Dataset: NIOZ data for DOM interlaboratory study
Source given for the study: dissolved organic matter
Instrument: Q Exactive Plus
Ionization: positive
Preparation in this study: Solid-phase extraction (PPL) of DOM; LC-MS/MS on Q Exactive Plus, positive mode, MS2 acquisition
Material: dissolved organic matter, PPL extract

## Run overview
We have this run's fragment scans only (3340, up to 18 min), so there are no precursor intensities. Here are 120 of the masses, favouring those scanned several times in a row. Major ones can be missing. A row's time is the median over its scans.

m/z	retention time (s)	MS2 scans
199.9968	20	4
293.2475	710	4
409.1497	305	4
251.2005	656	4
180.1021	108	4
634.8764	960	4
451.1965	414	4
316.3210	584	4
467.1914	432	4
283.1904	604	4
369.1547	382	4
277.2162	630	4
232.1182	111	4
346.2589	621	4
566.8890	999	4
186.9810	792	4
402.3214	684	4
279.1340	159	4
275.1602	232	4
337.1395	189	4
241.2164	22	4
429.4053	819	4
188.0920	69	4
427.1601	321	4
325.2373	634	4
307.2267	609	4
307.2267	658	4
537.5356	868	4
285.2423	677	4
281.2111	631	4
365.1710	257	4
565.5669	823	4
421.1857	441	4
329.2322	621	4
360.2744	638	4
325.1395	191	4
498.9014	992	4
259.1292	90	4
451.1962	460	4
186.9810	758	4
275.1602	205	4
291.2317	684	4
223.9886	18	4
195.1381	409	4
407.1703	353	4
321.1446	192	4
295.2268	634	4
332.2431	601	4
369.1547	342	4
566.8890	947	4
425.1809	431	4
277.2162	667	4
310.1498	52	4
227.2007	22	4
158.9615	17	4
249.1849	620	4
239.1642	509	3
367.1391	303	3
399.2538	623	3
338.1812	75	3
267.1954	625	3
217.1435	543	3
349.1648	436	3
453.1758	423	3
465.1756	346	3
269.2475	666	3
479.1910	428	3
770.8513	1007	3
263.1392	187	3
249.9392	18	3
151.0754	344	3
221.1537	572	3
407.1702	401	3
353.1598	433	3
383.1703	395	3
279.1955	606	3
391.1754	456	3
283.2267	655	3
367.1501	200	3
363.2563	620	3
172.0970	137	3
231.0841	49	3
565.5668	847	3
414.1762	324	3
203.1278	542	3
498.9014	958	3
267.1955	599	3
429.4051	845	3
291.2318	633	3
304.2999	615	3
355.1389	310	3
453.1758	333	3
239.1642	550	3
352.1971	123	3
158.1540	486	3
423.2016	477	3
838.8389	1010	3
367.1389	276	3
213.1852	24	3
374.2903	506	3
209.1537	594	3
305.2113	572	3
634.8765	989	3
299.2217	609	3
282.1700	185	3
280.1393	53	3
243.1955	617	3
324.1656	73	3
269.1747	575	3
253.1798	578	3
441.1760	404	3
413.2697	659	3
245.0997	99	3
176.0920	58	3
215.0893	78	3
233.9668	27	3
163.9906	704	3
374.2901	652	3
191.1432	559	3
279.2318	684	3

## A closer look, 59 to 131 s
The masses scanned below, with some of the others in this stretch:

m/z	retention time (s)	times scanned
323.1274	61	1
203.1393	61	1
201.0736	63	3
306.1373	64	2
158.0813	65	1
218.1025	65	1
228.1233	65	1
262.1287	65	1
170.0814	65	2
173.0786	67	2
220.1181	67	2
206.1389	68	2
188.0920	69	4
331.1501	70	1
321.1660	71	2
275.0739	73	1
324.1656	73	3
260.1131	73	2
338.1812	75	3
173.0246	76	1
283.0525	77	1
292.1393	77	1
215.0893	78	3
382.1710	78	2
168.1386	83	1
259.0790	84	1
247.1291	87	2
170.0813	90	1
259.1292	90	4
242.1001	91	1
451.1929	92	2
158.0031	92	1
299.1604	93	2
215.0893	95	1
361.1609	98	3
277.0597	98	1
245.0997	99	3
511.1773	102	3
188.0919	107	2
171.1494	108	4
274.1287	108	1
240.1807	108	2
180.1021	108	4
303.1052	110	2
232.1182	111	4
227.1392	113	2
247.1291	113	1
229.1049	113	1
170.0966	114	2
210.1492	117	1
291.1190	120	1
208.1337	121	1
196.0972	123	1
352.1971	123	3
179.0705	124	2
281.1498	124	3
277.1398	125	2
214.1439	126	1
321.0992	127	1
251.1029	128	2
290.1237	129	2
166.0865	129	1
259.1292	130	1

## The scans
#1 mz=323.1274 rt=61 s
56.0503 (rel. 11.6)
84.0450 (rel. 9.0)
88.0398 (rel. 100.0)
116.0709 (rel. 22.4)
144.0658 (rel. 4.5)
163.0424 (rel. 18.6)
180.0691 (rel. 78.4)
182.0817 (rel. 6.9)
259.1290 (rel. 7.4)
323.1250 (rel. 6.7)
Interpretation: Ion C12H23N2O6S+, likely [M+H]+ of C12H22N2O6S; structure open. Confidence 0.98. Class: Carboxylic acids and derivatives.
Peak formulas, by exact mass:
- 56.0503 C3H6N+
- 84.0450 C4H6NO+
- 88.0398 C3H6NO2+
- 116.0709 C5H10NO2+
- 144.0658 C6H10NO3+
- 163.0424 C6H11O3S+
- 180.0691 C6H14NO3S+
- 182.0817 C9H12NO3+
- 259.1290 C11H19N2O5+
- 323.1250 precursor
Structure candidates for C12H22N2O6S [M+H]+, most likely first:
- COC(=O)C(N)CCC(=O)NC(CC[S+](C)[O-])C(=O)OC (in silico) (12%)
- not listed (88%)

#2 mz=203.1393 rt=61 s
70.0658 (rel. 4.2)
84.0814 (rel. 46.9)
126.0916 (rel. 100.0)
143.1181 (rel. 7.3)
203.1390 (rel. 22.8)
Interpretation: Composition C9H19N2O3+; not identified further. Confidence 1.00.
Peak formulas, by exact mass:
- 70.0658 C4H8N+
- 84.0814 C5H10N+
- 126.0916 C7H12NO+
- 143.1181 C7H15N2O+
- 203.1390 precursor

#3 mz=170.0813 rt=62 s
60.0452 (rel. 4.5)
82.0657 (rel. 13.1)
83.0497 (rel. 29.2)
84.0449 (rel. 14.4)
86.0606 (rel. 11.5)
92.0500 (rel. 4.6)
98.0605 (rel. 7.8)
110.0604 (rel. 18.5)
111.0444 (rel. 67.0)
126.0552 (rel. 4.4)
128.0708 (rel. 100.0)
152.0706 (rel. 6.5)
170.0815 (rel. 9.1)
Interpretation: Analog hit: 2-Acetamidophenol | CC(=O)Nc1ccccc1O | [M+H]+ | delta +18.0106 | +H2O. 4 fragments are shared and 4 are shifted. That gives C8H12NO3+. Reads as water added: a hydrated form, or a less dehydrated ion of the same compound. Treat the relationship as a lead only.
Peak formulas, by exact mass:
- 82.0657 C5H8N+
- 83.0497 C5H7O+
- 92.0500 C6H6N+
- 98.0605 C5H8NO+
- 110.0604 C6H8NO+
- 111.0444 C6H7O2+
- 128.0708 C6H10NO2+
- 152.0706 C8H10NO2+
- 170.0815 precursor

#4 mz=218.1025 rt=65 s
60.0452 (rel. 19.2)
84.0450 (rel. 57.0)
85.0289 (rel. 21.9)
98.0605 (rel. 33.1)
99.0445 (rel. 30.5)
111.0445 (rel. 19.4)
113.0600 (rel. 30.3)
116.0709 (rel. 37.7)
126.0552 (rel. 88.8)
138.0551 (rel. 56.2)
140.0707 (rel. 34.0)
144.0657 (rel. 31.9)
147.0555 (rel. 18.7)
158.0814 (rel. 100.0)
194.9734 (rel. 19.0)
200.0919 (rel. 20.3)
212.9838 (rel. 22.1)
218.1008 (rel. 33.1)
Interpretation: Composition C9H16NO5+; not identified further. Confidence 1.00.
Peak formulas, by exact mass:
- 60.0452 C2H6NO+
- 84.0450 C4H6NO+
- 85.0289 C4H5O2+
- 98.0605 C5H8NO+
- 99.0445 C5H7O2+
- 111.0445 C6H7O2+
- 113.0600 C6H9O2+
- 116.0709 C5H10NO2+
- 126.0552 C6H8NO2+
- 138.0551 C7H8NO2+
- 140.0707 C7H10NO2+
- 144.0657 C6H10NO3+
- 158.0814 C7H12NO3+
- 200.0919 C9H14NO4+
- 218.1008 precursor

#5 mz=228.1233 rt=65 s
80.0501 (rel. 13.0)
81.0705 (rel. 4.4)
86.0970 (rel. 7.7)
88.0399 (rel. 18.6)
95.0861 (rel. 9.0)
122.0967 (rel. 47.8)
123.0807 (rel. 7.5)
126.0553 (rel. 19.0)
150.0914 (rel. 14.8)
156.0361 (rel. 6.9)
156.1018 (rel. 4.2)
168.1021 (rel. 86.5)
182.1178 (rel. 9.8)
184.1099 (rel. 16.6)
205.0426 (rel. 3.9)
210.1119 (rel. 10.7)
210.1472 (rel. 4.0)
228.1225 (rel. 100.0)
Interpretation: Composition C11H18NO4+; not identified further. Confidence 1.00.
Peak formulas, by exact mass:
- 80.0501 C5H6N+
- 81.0705 C6H9+
- 86.0970 C5H12N+
- 88.0399 C3H6NO2+
- 95.0861 C7H11+
- 122.0967 C8H12N+
- 123.0807 C8H11O+
- 126.0553 C6H8NO2+
- 150.0914 C9H12NO+
- 156.1018 C8H14NO2+
- 168.1021 C9H14NO2+
- 182.1178 C10H16NO2+
- 228.1225 precursor

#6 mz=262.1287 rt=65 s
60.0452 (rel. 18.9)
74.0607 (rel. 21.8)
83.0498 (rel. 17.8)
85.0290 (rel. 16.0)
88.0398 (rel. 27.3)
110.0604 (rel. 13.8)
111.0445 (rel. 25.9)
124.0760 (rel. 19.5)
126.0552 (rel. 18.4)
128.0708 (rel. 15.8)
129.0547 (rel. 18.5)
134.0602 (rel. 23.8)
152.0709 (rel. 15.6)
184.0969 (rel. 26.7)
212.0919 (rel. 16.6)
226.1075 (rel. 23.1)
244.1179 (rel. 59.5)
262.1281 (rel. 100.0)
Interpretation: Composition C11H20NO6+; not identified further. Confidence 0.98.
Peak formulas, by exact mass:
- 60.0452 C2H6NO+
- 74.0607 C3H8NO+
- 83.0498 C5H7O+
- 85.0290 C4H5O2+
- 88.0398 C3H6NO2+
- 110.0604 C6H8NO+
- 111.0445 C6H7O2+
- 124.0760 C7H10NO+
- 126.0552 C6H8NO2+
- 128.0708 C6H10NO2+
- 129.0547 C6H9O3+
- 134.0602 C8H8NO+
- 152.0709 C8H10NO2+
- 184.0969 C9H14NO3+
- 212.0919 C10H14NO4+
- 226.1075 C11H16NO4+
- 244.1179 C11H18NO5+
- 262.1281 precursor

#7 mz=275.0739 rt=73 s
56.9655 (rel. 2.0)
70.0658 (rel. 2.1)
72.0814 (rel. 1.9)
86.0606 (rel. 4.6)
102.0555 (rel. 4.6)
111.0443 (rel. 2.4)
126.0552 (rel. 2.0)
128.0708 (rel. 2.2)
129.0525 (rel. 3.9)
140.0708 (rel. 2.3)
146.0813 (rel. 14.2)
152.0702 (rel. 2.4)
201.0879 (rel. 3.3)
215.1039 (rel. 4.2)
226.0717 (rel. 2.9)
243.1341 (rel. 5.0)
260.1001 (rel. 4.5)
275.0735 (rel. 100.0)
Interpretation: Low-mass fragments fit 140.0708 C7H10NO2+, 128.0708 C6H10NO2+, 126.0552 C6H8NO2+, 111.0443 C6H7O2+, 102.0555 C4H8NO2+, 86.0606 C4H8NO+, 72.0814 C4H10N+, 70.0658 C4H8N+.

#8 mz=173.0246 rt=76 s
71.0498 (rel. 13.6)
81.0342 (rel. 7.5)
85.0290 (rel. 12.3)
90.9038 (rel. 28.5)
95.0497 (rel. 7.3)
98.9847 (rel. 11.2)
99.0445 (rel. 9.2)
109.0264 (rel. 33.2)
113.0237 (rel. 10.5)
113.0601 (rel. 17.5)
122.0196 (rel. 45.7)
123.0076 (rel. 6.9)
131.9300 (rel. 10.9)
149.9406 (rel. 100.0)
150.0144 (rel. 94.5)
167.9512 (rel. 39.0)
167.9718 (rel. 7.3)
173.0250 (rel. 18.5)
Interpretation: Low-mass fragments fit 99.0445 C5H7O2+, 95.0497 C6H7O+.

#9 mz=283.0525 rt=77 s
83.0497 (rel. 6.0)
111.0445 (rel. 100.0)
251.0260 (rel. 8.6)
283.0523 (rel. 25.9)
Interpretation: Candidate ion formulas, none certain: C17H12ClO2+ 0.21. Low-mass fragments fit 83.0497 C5H7O+.

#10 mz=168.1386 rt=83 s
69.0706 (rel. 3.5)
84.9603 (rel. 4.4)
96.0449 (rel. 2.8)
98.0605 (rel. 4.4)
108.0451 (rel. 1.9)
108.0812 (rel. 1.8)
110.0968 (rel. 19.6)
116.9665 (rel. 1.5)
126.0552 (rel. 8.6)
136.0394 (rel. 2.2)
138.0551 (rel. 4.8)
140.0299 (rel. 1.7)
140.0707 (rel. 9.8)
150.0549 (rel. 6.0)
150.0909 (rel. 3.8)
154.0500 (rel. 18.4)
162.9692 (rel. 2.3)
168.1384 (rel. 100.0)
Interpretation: Ion formula probably C10H18NO+.

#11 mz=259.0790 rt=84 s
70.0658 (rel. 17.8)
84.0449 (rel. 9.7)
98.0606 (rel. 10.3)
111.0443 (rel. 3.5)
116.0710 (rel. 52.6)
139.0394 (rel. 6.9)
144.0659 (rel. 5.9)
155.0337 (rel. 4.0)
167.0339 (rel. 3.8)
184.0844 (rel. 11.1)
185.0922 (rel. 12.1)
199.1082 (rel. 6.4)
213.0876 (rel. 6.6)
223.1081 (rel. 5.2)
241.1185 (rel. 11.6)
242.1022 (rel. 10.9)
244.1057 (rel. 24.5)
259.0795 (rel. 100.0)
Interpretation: Low-mass fragments fit 116.0710 C5H10NO2+, 98.0606 C5H8NO+, 84.0449 C4H6NO+, 70.0658 C4H8N+. Commonly read as 84.0449 (glutamate or glutamine fragment), 70.0658 (proline immonium), though other structures fit.

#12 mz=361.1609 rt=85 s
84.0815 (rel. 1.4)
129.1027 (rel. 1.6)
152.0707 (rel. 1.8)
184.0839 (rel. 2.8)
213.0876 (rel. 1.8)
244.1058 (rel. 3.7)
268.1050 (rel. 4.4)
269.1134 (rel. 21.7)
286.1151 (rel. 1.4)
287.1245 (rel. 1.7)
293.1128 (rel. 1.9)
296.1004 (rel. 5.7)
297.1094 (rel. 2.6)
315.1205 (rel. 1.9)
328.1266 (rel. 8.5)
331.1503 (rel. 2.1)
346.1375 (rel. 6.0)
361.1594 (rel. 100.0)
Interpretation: Candidate ion formulas, none certain: C15H25N2O8+ 0.30. Low-mass fragments fit 152.0707 C8H10NO2+, 129.1027 C6H13N2O+, 84.0815 C5H10N+.

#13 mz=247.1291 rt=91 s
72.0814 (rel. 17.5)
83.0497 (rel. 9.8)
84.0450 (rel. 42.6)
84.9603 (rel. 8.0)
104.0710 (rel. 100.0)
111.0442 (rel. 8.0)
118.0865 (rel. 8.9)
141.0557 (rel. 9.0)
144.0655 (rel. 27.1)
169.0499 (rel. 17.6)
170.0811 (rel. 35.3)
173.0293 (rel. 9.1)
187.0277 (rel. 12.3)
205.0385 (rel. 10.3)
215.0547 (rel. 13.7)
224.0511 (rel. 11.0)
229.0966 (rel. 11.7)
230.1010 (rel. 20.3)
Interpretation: Ion C10H19N2O5+, likely [M+H]+ of C10H18N2O5; structure open. Confidence 0.83.
Peak formulas, by exact mass:
- 72.0814 C4H10N+
- 83.0497 C5H7O+
- 84.0450 C4H6NO+
- 104.0710 C4H10NO2+
- 111.0442 C6H7O2+
- 118.0865 C5H12NO2+
- 141.0557 C7H9O3+
- 144.0655 C6H10NO3+
- 169.0499 C8H9O4+
- 170.0811 C8H12NO3+

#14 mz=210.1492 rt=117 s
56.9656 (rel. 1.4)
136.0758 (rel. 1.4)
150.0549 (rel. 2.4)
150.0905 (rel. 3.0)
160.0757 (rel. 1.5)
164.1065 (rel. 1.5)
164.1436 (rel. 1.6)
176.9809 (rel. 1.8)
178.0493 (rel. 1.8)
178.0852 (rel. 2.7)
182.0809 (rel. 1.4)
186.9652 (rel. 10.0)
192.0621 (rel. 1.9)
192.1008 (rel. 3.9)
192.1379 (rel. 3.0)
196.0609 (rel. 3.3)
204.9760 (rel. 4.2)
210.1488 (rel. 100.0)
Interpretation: Ion formula probably C12H20NO2+.

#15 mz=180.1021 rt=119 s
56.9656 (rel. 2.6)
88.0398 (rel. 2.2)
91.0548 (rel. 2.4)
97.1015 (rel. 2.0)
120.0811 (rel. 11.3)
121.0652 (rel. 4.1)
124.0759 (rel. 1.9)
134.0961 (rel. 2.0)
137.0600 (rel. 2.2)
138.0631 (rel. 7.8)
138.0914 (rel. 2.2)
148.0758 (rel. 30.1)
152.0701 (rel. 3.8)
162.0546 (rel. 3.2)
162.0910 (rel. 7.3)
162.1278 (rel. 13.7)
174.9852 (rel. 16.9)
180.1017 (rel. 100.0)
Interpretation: Composition C10H14NO2+; not identified further. Confidence 0.99.
Peak formulas, by exact mass:
- 88.0398 C3H6NO2+
- 91.0548 C7H7+
- 97.1015 C7H13+
- 120.0811 C8H10N+
- 121.0652 C8H9O+
- 124.0759 C7H10NO+
- 134.0961 C9H12N+
- 137.0600 C8H9O2+
- 138.0914 C8H12NO+
- 148.0758 C9H10NO+
- 152.0701 C8H10NO2+
- 162.0910 C10H12NO+
- 180.1017 precursor

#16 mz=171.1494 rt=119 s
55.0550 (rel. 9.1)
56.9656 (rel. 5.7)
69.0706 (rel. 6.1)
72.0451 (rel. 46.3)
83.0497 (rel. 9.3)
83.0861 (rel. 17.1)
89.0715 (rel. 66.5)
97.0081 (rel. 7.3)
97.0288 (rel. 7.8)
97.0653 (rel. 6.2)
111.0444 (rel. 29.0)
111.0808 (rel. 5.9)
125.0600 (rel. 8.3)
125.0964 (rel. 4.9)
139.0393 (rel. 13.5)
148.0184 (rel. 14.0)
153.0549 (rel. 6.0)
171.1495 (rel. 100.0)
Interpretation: Ion C9H19N2O+, likely [M+H]+ of C9H18N2O; structure open. Confidence 0.92.
Peak formulas, by exact mass:
- 55.0550 C4H7+
- 69.0706 C5H9+
- 72.0451 C3H6NO+
- 83.0497 C5H7O+
- 83.0861 C6H11+
- 89.0715 C3H9N2O+
- 97.0653 C6H9O+
- 111.0808 C7H11O+
- 125.0964 C8H13O+
- 171.1495 precursor

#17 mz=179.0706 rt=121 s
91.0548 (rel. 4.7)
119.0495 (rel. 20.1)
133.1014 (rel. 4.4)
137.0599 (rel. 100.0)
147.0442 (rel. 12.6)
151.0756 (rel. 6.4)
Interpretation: Composition C10H11O3+; not identified further. Confidence 1.00.
Peak formulas, by exact mass:
- 91.0548 C7H7+
- 119.0495 C8H7O+
- 137.0599 C8H9O2+
- 147.0442 C9H7O2+
- 151.0756 C9H11O2+

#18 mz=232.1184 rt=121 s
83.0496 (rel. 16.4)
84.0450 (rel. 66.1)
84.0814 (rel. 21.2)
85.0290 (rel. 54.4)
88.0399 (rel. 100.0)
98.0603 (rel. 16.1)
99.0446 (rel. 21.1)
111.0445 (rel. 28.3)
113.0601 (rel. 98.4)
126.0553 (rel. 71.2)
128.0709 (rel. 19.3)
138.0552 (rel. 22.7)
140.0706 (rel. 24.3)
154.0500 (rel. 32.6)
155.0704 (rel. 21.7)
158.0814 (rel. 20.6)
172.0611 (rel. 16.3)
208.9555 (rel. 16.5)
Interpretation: Ion C10H18NO5+, likely [M+H]+ of C10H17NO5; structure open. Confidence 0.85.
Peak formulas, by exact mass:
- 83.0496 C5H7O+
- 84.0450 C4H6NO+
- 84.0814 C5H10N+
- 85.0290 C4H5O2+
- 88.0399 C3H6NO2+
- 98.0603 C5H8NO+
- 99.0446 C5H7O2+
- 111.0445 C6H7O2+
- 113.0601 C6H9O2+
- 126.0553 C6H8NO2+
- 128.0709 C6H10NO2+
- 138.0552 C7H8NO2+
- 140.0706 C7H10NO2+
- 154.0500 C7H8NO3+
- 155.0704 C8H11O3+
- 158.0814 C7H12NO3+
- 172.0611 C7H10NO4+

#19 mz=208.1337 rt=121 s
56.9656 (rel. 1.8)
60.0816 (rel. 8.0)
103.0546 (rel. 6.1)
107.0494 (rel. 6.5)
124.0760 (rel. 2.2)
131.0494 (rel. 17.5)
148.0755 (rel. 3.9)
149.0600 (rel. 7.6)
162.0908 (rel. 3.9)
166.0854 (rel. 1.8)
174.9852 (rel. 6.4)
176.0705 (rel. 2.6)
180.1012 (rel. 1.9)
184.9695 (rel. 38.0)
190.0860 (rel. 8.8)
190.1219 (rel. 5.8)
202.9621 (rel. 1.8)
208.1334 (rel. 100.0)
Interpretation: Composition C12H18NO2+; not identified further.

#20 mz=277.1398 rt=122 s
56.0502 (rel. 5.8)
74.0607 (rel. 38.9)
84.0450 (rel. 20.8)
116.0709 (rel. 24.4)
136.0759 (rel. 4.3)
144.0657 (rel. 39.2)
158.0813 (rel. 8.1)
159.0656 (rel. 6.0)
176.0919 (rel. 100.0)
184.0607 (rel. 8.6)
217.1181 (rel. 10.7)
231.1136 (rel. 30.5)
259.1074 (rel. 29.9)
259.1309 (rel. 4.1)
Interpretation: Ion C11H21N2O6+, likely [M+H]+ of C11H20N2O6; structure open. Confidence 0.97. Class: Carboxylic acids and derivatives.
Peak formulas, by exact mass:
- 56.0502 C3H6N+
- 74.0607 C3H8NO+
- 84.0450 C4H6NO+
- 116.0709 C5H10NO2+
- 136.0759 C8H10NO+
- 144.0657 C6H10NO3+
- 158.0813 C7H12NO3+
- 159.0656 C7H11O4+
- 176.0919 C7H14NO4+
- 184.0607 C8H10NO4+
- 217.1181 C9H17N2O4+
Structure candidates for C11H20N2O6 [M+H]+, most likely first:
- COC(=O)CCC(NC(=O)C(N)C(C)O)C(=O)OC (in silico) (13%)
- not listed (87%)

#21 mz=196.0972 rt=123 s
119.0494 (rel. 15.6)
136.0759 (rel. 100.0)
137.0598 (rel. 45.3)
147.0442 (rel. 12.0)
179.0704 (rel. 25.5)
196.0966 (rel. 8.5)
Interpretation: Putatively Tyrosine methyl ester (C10H13NO3, [M+H]+): COC(=O)C(N)Cc1ccc(O)cc1.
Peak formulas, by exact mass:
- 119.0494 C8H7O+
- 136.0759 C8H10NO+ tyrosine immonium
- 137.0598 C8H9O2+
- 147.0442 C9H7O2+
- 179.0704 C10H11O3+
- 196.0966 precursor

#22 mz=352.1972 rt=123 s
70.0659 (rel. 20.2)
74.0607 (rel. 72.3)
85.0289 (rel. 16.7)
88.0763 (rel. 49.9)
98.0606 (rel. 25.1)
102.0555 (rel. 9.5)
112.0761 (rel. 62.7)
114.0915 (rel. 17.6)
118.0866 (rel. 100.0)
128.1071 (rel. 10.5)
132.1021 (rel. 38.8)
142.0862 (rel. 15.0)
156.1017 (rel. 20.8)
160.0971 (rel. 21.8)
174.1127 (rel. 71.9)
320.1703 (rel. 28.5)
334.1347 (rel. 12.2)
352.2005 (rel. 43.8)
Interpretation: Ion C15H30NO8+, likely [M+H]+ of C15H29NO8; structure open. Confidence 0.97.
Peak formulas, by exact mass:
- 70.0659 C4H8N+
- 74.0607 C3H8NO+
- 85.0289 C4H5O2+
- 88.0763 C4H10NO+
- 98.0606 C5H8NO+
- 102.0555 C4H8NO2+
- 112.0761 C6H10NO+
- 114.0915 C6H12NO+
- 118.0866 C5H12NO2+
- 128.1071 C7H14NO+
- 132.1021 C6H14NO2+
- 142.0862 C7H12NO2+
- 156.1017 C8H14NO2+
- 160.0971 C7H14NO3+
- 174.1127 C8H16NO3+
- 320.1703 C14H26NO7+
- 352.2005 precursor

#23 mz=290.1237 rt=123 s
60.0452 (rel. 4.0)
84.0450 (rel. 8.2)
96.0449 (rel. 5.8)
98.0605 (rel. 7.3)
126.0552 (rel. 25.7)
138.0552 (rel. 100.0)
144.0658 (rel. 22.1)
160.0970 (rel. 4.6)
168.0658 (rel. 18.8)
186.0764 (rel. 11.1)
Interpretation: Composition C12H20NO7+; not identified further. Confidence 1.00. Class: Organooxygen compounds.
Peak formulas, by exact mass:
- 60.0452 C2H6NO+
- 84.0450 C4H6NO+
- 96.0449 C5H6NO+
- 98.0605 C5H8NO+
- 126.0552 C6H8NO2+
- 138.0552 C7H8NO2+
- 144.0658 C6H10NO3+
- 160.0970 C7H14NO3+
- 168.0658 C8H10NO3+
- 186.0764 C8H12NO4+

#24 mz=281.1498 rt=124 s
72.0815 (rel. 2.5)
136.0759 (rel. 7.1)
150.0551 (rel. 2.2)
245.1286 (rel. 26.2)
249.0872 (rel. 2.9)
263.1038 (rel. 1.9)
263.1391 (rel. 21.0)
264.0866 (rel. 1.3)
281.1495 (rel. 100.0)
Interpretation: Composition C14H21N2O4+; not identified further. Confidence 0.95.
Peak formulas, by exact mass:
- 72.0815 C4H10N+
- 136.0759 C8H10NO+
- 150.0551 C8H8NO2+
- 245.1286 C14H17N2O2+
- 263.1391 C14H19N2O3+
- 281.1495 precursor

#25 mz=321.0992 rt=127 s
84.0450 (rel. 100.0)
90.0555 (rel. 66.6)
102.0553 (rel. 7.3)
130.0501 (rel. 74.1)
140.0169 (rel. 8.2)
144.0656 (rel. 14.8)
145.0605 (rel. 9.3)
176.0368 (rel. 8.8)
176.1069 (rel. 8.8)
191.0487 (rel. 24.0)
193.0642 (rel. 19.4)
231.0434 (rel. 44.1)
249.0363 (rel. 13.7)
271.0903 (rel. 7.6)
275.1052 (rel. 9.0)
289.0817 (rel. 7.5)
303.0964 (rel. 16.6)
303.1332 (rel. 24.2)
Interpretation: Low-mass fragments fit 130.0501 C5H8NO3+, 102.0553 C4H8NO2+, 90.0555 C3H8NO2+, 84.0450 C4H6NO+. Commonly read as 84.0450 (glutamate or glutamine fragment), though other structures fit.

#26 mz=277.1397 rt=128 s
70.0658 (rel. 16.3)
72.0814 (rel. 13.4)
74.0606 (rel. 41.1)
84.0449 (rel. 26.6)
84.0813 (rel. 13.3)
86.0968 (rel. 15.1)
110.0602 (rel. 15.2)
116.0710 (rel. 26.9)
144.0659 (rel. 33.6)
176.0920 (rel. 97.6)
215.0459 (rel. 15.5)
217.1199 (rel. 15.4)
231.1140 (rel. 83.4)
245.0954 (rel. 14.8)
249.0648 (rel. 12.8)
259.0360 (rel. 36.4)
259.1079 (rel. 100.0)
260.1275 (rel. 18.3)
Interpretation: Ion C11H21N2O6+, likely [M+H]+ of C11H20N2O6; structure open. Confidence 0.92. Class: Carboxylic acids and derivatives. This scan alone may not settle the call.
Peak formulas, by exact mass:
- 70.0658 C4H8N+
- 72.0814 C4H10N+
- 74.0606 C3H8NO+
- 84.0449 C4H6NO+
- 84.0813 C5H10N+
- 86.0968 C5H12N+
- 110.0602 C6H8NO+
- 116.0710 C5H10NO2+
- 144.0659 C6H10NO3+
- 176.0920 C7H14NO4+
- 217.1199 C9H17N2O4+
Structure candidates for C11H20N2O6 [M+H]+, most likely first:
- COC(=O)CCC(NC(=O)C(N)C(C)O)C(=O)OC (in silico) (11%)
- not listed (89%)

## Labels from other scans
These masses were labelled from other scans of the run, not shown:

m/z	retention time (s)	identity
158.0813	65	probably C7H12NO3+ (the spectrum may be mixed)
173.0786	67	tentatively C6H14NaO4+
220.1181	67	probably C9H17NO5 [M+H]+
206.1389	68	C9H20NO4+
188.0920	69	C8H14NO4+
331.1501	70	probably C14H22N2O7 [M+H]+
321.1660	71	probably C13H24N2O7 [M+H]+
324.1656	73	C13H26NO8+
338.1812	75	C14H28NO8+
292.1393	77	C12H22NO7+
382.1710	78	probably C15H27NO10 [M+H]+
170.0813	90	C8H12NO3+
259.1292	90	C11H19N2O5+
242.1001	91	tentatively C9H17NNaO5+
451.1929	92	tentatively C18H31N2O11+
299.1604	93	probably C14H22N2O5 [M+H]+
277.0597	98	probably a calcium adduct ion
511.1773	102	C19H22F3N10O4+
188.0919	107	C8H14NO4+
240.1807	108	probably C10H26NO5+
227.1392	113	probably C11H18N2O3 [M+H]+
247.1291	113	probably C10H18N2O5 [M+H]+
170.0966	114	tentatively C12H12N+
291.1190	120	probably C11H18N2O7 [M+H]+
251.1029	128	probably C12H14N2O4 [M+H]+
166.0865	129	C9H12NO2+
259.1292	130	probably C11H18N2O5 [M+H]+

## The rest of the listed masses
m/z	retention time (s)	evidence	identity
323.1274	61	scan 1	probably C12H22N2O6S [M+H]+
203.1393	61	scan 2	C9H19N2O3+
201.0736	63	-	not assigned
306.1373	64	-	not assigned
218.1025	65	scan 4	C9H16NO5+
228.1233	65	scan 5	C11H18NO4+
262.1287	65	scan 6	C11H20NO6+
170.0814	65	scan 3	C8H12NO3+
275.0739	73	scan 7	not assigned
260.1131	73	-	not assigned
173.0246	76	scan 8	not assigned
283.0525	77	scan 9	not assigned
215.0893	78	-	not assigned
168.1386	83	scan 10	tentatively C10H18NO+
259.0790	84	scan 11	not assigned
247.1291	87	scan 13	probably C10H18N2O5 [M+H]+
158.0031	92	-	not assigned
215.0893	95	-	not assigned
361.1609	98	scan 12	not assigned
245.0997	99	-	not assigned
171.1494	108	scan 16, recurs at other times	probably C9H18N2O [M+H]+ (perhaps background, or a peak's tail)
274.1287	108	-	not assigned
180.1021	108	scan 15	C10H14NO2+
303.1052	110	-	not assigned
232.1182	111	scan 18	probably C10H17NO5 [M+H]+
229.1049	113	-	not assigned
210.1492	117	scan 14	tentatively C12H20NO2+
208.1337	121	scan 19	probably C12H18NO2+
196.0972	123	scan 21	putatively Tyrosine methyl ester, C10H13NO3 [M+H]+
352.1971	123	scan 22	probably C15H29NO8 [M+H]+
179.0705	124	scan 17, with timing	probably [M+H-NH3]+ of the molecule that gives 196.0972 (putatively Tyrosine methyl ester)
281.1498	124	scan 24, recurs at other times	C14H21N2O4+ (perhaps background, or a peak's tail)
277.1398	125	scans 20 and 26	probably C11H20N2O6 [M+H]+
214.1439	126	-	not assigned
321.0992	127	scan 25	not assigned
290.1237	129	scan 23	C12H20NO7+

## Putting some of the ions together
- At 123 s, 2 masses probably come from one molecule, putatively Tyrosine methyl ester (C10H13NO3): 196.0972 [M+H]+ and 179.0705 [M+H-NH3]+.